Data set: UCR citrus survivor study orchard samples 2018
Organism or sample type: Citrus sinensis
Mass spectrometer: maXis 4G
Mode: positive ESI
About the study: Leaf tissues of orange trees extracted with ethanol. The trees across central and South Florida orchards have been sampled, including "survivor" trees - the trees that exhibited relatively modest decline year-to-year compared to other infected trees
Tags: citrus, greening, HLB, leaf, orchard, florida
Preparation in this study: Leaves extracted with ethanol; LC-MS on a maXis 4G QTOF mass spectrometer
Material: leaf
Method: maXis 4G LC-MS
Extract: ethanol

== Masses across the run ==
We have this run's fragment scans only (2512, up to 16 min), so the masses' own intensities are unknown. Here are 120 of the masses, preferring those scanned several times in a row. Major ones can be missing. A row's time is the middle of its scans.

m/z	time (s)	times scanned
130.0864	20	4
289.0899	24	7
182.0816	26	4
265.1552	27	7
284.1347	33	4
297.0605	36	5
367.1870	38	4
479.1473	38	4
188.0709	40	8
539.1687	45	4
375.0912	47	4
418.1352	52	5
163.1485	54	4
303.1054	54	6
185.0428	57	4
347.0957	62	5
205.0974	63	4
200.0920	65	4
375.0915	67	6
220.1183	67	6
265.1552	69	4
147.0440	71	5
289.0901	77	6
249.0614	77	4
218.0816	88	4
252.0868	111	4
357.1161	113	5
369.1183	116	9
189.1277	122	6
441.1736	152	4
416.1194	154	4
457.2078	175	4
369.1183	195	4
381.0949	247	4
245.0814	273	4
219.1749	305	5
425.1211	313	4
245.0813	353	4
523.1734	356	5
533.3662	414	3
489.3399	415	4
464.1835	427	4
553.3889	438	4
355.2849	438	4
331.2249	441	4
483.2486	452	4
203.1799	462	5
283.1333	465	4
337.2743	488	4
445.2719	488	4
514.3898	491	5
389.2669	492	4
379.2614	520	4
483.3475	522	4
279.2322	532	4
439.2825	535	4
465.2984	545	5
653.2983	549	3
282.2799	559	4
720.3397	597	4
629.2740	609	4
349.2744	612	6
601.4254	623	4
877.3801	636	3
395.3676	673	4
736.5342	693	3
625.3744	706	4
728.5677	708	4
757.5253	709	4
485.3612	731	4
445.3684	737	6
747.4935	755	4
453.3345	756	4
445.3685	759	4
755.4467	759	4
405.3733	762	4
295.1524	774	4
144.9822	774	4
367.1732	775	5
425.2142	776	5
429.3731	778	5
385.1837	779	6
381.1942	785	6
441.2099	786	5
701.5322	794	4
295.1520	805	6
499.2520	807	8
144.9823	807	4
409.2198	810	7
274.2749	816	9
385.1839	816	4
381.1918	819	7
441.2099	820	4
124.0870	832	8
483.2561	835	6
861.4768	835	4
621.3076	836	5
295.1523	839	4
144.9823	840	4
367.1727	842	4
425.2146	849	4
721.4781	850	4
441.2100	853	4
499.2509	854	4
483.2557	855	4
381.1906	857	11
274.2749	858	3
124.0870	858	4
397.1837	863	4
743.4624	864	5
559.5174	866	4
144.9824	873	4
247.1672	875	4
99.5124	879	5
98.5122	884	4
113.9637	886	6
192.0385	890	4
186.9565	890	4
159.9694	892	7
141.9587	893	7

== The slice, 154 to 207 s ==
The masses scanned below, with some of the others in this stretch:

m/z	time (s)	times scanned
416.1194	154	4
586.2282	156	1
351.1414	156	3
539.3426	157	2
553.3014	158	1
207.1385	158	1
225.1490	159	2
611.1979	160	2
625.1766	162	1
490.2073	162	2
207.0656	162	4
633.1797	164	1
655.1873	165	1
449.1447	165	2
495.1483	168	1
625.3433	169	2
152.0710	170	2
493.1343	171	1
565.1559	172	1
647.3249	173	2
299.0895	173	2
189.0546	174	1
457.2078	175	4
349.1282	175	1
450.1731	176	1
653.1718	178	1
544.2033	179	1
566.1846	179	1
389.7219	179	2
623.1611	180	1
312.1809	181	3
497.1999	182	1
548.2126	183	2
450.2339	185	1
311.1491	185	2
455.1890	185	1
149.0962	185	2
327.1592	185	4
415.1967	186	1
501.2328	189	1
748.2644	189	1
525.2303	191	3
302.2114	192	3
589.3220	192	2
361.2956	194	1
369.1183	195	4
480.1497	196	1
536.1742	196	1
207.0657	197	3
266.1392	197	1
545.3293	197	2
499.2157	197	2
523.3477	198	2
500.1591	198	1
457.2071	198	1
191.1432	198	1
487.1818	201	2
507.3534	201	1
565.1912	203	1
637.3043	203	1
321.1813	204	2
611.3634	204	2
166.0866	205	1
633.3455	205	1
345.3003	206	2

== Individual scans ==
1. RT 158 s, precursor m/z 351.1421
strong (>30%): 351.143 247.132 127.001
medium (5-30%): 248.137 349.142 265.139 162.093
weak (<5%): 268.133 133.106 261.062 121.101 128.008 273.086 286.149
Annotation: Best ion formula, uncertain: C16H24NaO7+. This scan alone may not settle the call.
Peak formulas, by exact mass: 127.001 C3H4NaO4+ | 247.132 C13H20NaO3+ | 351.143 C16H24NaO7+ precursor

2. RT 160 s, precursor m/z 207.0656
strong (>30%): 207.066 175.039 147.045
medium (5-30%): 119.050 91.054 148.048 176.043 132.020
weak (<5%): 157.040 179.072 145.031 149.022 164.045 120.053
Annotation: Composition C11H11O4+; not identified further. This scan alone may not settle the call.
Peak formulas, by exact mass: 91.054 C7H7+ | 119.050 C8H7O+ (loss of C3H4O3) | 147.045 C9H7O2+ (loss of C2H4O2) | 175.039 C10H7O3+ (loss of CH4O) | 207.066 C11H11O4+ precursor

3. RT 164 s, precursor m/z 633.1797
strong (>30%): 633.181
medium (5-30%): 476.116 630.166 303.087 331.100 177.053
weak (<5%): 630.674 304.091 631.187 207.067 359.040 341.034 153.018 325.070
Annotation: [M+Na]+ of C28H34O15: Hesperidin, COc1ccc(C2CC(=O)c3c(O)cc(OC4OC(COC5OC(C)C(O)C(O)C5O)C(O)C(O)C4O)cc3O2)cc1O, or an isomer much like it.
Peak formulas, by exact mass: 153.018 C7H5O4+ | 177.053 C8H10NaO3+ | 303.087 C16H15O6+ | 325.070 C18H13O6+ | 331.100 C12H20NaO9+ | 341.034 C8H14NaO13+ | 359.040 C17H11O9+ | 476.116 C19H24O14+• | 633.181 C28H34NaO15+ precursor
Ranked candidates for C28H34O15 [M+Na]+: Hesperidin, COc1ccc(C2CC(=O)c3c(O)cc(OC4OC(COC5OC(C)C(O)C(O)C5O)C(O)C(O)C4O)cc3O2)cc1O (27%) | Neohesperidin, COc1ccc(C2CC(=O)c3c(O)cc(OC4OC(CO)C(O)C(O)C4OC4OC(C)C(O)C(O)C4O)cc3O2)cc1O (7%) | Clematin, COc1cc(C2CC(=O)c3c(O)cc(OC4OC(COC5OC(C)C(O)C(O)C5O)C(O)C(O)C4O)cc3O2)ccc1O (4%) | COc1cc(C2CC(=O)c3c(O)cc(OC4OC(CO)C(O)C(O)C4OC4OC(C)C(O)C(O)C4O)cc3O2)ccc1O (3%) | not listed (59%)

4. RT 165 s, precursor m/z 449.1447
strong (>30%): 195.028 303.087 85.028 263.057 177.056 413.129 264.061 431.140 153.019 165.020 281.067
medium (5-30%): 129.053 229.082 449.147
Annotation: C22H25O10+; most likely C22H24O10 as [M+H]+. No structure assigned.

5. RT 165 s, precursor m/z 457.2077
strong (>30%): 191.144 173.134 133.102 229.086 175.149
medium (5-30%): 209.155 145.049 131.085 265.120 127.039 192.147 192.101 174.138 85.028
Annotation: Best ion formula, uncertain: C22H33O10+.
Peak formulas, by exact mass: 85.028 C4H5O2+ | 127.039 C6H7O3+ | 131.085 C10H11+ | 133.102 C10H13+ | 145.049 C6H9O4+ | 173.134 C13H17+ | 175.149 C13H19+ | 191.144 C13H19O+ | 209.155 C13H21O2+ | 229.086 C14H13O3+

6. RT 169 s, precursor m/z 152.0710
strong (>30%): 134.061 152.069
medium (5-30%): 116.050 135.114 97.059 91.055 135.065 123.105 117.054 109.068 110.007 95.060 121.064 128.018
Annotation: Losses from the precursor: H2O to 134.061, 2 H2O to 116.050. Candidate ion formulas, none certain: C8H10NO2+ 0.63. Top candidate: [M+H]+ of C8H9NO2. Assuming C8H10NO2+: assigned ions: 134.061 C8H8NO+, 116.050 C8H6N+, 91.055 C7H7+. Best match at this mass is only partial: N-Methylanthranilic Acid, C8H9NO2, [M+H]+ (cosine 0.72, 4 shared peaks).

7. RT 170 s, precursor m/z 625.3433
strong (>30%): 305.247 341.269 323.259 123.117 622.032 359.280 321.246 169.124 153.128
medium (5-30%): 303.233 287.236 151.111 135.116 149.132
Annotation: Low-mass fragments fit 153.128 C10H17O+, 123.117 C9H15+. No formula scored well. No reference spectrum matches.

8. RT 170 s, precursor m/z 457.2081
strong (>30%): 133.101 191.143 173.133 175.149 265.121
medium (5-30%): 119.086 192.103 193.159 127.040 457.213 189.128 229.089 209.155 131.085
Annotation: Best ion formula, uncertain: C22H33O10+.
Peak formulas, by exact mass: 119.086 C9H11+ | 131.085 C10H11+ | 133.101 C10H13+ | 173.133 C13H17+ | 175.149 C13H19+ | 189.128 C13H17O+ | 191.143 C13H19O+ | 193.159 C13H21O+

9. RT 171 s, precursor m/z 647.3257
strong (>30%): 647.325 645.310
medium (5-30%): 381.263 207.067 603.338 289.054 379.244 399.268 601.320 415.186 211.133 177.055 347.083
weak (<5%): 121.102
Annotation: Losses from the precursor: CH2O2 to 601.320. No formula scored well. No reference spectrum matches.

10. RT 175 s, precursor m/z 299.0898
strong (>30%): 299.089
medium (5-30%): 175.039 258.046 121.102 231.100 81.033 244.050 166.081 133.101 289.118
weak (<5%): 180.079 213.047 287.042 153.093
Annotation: Best ion formula, uncertain: C15H16NaO5+. This scan alone may not settle the call.

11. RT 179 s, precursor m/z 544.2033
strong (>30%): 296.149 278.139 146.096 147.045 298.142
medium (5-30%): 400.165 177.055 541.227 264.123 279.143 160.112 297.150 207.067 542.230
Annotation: Best ion formula, uncertain: C24H34NO13+.
Peak formulas, by exact mass: 147.045 C9H7O2+ | 160.112 C11H14N+ | 177.055 C10H9O3+ | 264.123 C14H18NO4+ | 278.139 C15H20NO4+ | 296.149 C15H22NO5+ | 297.150 C19H21O3+

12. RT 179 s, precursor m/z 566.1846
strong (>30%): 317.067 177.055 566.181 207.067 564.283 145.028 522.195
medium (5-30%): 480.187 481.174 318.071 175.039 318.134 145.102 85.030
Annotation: Losses from the precursor: CO2 to 522.195. No formula scored well. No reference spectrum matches.

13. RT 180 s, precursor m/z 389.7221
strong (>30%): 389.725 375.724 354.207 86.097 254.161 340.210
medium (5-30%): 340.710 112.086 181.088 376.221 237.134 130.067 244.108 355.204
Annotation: Low-mass fragments fit 86.097 C5H12N+. No formula scored well. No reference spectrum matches.

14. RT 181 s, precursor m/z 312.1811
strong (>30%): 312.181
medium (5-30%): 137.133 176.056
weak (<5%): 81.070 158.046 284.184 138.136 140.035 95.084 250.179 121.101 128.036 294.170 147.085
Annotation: C16H26NO5+; most likely C16H25NO5 as [M+H]+. No structure assigned.
Peak formulas, by exact mass: 81.070 C6H9+ | 121.101 C9H13+ | 137.133 C10H17+ | 140.035 C6H6NO3+ | 158.046 C6H8NO4+ | 176.056 C6H10NO5+ | 250.179 C15H24NO2+ (loss of CH2O3) | 294.170 C16H24NO4+ (loss of H2O) | 312.181 C16H26NO5+ precursor

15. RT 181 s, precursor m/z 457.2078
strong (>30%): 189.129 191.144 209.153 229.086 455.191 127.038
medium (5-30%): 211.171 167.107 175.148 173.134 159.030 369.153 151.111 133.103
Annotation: Composition C22H33O10+; not identified further. This scan alone may not settle the call.

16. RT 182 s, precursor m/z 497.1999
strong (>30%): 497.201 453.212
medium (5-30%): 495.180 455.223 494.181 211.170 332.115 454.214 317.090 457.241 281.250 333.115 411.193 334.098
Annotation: Best ion formula, uncertain: C22H34NaO11+.

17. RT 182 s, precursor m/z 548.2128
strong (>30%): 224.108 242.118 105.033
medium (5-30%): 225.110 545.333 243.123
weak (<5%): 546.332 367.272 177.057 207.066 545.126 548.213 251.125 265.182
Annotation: C27H34NO11+; most likely C27H33NO11 as [M+H]+. No structure assigned. Another ion of the same compound would help confirm this.
Peak formulas, by exact mass: 105.033 C7H5O+ | 224.108 C15H14NO+ | 242.118 C15H16NO2+ | 548.213 C27H34NO11+ precursor

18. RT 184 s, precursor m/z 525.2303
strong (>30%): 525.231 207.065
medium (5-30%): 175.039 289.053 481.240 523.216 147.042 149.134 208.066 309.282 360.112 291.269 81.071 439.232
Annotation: C24H38NaO11+; most likely C24H38O11 as [M+Na]+. No structure assigned.
Peak formulas, by exact mass: 81.071 C6H9+ | 147.042 C7H8NaO2+ | 175.039 C10H7O3+ | 207.065 C11H11O4+ | 289.053 C9H14NaO9+ | 291.269 C20H35O+ | 481.240 C23H38NaO9+ (loss of CO2) | 525.231 C24H38NaO11+ precursor

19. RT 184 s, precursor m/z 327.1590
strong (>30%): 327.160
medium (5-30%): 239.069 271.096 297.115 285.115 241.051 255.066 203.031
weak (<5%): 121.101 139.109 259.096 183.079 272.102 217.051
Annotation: Composition C20H23O4+; not identified further. This scan alone may not settle the call.

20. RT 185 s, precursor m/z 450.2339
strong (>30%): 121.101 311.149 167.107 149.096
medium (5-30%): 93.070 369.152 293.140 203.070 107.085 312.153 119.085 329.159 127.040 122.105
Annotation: C20H36NO10+; most likely C20H32O10 as [M+NH4]+. No structure assigned.
Peak formulas, by exact mass: 93.070 C7H9+ | 107.085 C8H11+ | 119.085 C9H11+ | 121.101 C9H13+ | 149.096 C10H13O+ | 167.107 C10H15O2+ | 203.070 C12H11O3+ | 329.159 C16H25O7+
Ranked candidates for C20H32O10 [M+NH4]+: C=CC(C)(O)CCC=C(C)C(=O)OCC1OC(OC(C)(C)C(=O)O)C(O)C(O)C1O (21%) | not listed (79%)

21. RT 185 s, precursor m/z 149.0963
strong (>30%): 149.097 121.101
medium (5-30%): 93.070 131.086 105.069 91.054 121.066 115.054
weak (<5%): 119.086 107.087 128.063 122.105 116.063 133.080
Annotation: Composition C10H13O+; not identified further.
Peak formulas, by exact mass: 91.054 C7H7+ (loss of C3H6O) | 93.070 C7H9+ (loss of C3H4O) | 105.069 C8H9+ (loss of C2H4O) | 115.054 C9H7+ | 119.086 C9H11+ (loss of CH2O) | 121.101 C9H13+ (loss of CO) | 131.086 C10H11+ (loss of H2O) | 149.097 C10H13O+ precursor

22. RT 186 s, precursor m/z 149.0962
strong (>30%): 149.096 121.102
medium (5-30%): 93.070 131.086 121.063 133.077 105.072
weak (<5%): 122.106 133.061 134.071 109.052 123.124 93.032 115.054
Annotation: Composition C10H13O+; not identified further. This scan alone may not settle the call.

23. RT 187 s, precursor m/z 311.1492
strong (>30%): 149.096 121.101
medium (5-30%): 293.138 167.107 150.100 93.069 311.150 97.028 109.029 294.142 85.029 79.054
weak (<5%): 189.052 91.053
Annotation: Composition C16H23O6+; not identified further.
Peak formulas, by exact mass: 79.054 C6H7+ | 85.029 C4H5O2+ | 93.069 C7H9+ | 97.028 C5H5O2+ | 109.029 C6H5O2+ | 121.101 C9H13+ | 149.096 C10H13O+ | 167.107 C10H15O2+ | 293.138 C16H21O5+ (loss of H2O) | 311.150 C16H23O6+ precursor

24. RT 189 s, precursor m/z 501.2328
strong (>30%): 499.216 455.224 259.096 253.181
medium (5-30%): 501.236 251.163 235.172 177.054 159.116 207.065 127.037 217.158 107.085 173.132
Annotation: Best ion formula, uncertain: C24H37O11+. This scan alone may not settle the call.

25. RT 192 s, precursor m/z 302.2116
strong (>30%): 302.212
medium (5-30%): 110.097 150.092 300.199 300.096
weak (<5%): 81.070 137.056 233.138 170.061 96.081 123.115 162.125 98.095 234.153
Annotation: Best ion formula, uncertain: C19H28NO2+.
Peak formulas, by exact mass: 81.070 C6H9+ | 96.081 C6H10N+ | 110.097 C7H12N+ | 150.092 C9H12NO+ | 302.212 C19H28NO2+ precursor

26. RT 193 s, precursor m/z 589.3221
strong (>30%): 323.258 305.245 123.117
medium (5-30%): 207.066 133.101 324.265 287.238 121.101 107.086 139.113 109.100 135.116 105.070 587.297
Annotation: Best ion formula, uncertain: C29H49O12+.
Peak formulas, by exact mass: 105.070 C8H9+ | 107.086 C8H11+ | 121.101 C9H13+ | 123.117 C9H15+ | 133.101 C10H13+ | 135.116 C10H15+ | 207.066 C11H11O4+ | 323.258 C20H35O3+

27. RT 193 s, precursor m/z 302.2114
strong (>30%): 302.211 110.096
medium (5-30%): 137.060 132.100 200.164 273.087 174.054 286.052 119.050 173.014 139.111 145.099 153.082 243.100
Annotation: Best ion formula, uncertain: C19H28NO2+. This scan alone may not settle the call.

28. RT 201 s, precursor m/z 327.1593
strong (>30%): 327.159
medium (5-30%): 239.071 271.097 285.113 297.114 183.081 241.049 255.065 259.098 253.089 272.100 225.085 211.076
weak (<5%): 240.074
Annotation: C20H23O4+; most likely C20H22O4 as [M+H]+. No structure assigned.
Peak formulas, by exact mass: 183.081 C13H11O+ | 211.076 C14H11O2+ | 239.071 C15H11O3+ (loss of C5H12O) | 241.049 C14H9O4+ (loss of C6H14) | 255.065 C15H11O4+ (loss of C5H12) | 271.097 C16H15O4+ (loss of C4H8) | 327.159 C20H23O4+ precursor
Ranked candidates for C20H22O4 [M+H]+: Dentatin, C=CC(C)(C)c1c2c(c(OC)c3ccc(=O)oc13)C=CC(C)(C)O2 (29%) | C=CC(C)(C)c1c(OC)c2c(c3ccc(=O)oc13)OC(C)(C)C=C2 (17%) | not listed (54%)

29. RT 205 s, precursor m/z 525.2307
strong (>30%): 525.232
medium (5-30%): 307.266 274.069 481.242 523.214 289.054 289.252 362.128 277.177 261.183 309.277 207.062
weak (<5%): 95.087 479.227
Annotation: Best ion formula, uncertain: C24H38NaO11+. This scan alone may not settle the call.

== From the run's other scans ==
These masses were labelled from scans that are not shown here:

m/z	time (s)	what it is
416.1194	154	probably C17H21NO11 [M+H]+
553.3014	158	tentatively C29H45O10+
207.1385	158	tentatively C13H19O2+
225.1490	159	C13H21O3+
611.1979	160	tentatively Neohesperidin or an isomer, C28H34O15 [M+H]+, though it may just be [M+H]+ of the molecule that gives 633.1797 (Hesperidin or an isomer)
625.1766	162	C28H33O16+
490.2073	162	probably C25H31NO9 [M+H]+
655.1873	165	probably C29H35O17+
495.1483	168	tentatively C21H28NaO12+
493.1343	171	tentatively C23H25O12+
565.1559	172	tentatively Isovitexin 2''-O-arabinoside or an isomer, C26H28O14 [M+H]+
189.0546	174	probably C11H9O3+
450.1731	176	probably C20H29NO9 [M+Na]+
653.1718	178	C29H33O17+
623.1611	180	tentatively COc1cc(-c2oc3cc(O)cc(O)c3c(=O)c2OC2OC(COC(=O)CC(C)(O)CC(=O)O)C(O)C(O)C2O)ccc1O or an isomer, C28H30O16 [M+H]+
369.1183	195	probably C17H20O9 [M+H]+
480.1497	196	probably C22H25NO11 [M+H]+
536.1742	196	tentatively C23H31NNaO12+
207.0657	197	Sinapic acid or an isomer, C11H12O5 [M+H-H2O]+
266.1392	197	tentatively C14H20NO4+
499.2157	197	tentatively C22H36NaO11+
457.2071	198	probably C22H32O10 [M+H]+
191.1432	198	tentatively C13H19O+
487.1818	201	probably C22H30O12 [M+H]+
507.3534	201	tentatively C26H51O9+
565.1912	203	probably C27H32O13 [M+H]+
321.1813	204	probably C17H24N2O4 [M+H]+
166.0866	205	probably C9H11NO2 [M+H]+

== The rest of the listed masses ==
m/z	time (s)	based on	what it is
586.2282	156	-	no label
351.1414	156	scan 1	tentatively C16H24NaO7+
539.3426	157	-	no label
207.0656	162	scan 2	probably C11H11O4+
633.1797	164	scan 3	Hesperidin or an isomer, C28H34O15 [M+Na]+
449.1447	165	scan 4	probably C22H24O10 [M+H]+
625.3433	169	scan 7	no label
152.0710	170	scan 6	no label
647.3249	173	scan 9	no label
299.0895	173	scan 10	tentatively C15H16NaO5+
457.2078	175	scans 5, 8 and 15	tentatively C22H33O10+
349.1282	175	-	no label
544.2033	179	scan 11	tentatively C24H34NO13+
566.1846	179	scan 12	no label
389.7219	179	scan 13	no label
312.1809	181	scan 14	probably C16H25NO5 [M+H]+
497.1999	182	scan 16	tentatively C22H34NaO11+
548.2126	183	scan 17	probably C27H33NO11 [M+H]+
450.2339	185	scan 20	probably C20H32O10 [M+NH4]+
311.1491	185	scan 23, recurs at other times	C16H23O6+ (perhaps background, or a peak's tail)
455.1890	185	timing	probably [M+Na]+ of the molecule that gives 450.2339 (C20H32O10)
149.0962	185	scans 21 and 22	C10H13O+
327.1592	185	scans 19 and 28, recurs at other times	probably C20H22O4 [M+H]+ (perhaps background, or a peak's tail)
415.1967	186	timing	probably [M+H-H2O]+ of the molecule that gives 450.2339 (C20H32O10)
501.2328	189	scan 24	tentatively C24H37O11+
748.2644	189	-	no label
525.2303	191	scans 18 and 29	probably C24H38O11 [M+Na]+
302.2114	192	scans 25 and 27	tentatively C19H28NO2+
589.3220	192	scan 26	tentatively C29H49O12+
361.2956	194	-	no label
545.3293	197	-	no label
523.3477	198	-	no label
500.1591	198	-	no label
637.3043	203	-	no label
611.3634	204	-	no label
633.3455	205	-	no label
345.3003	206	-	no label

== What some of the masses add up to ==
- At 185 s, 3 masses probably come from one molecule, C20H32O10: 450.2339 [M+NH4]+, 455.1890 [M+Na]+ and 415.1967 [M+H-H2O]+.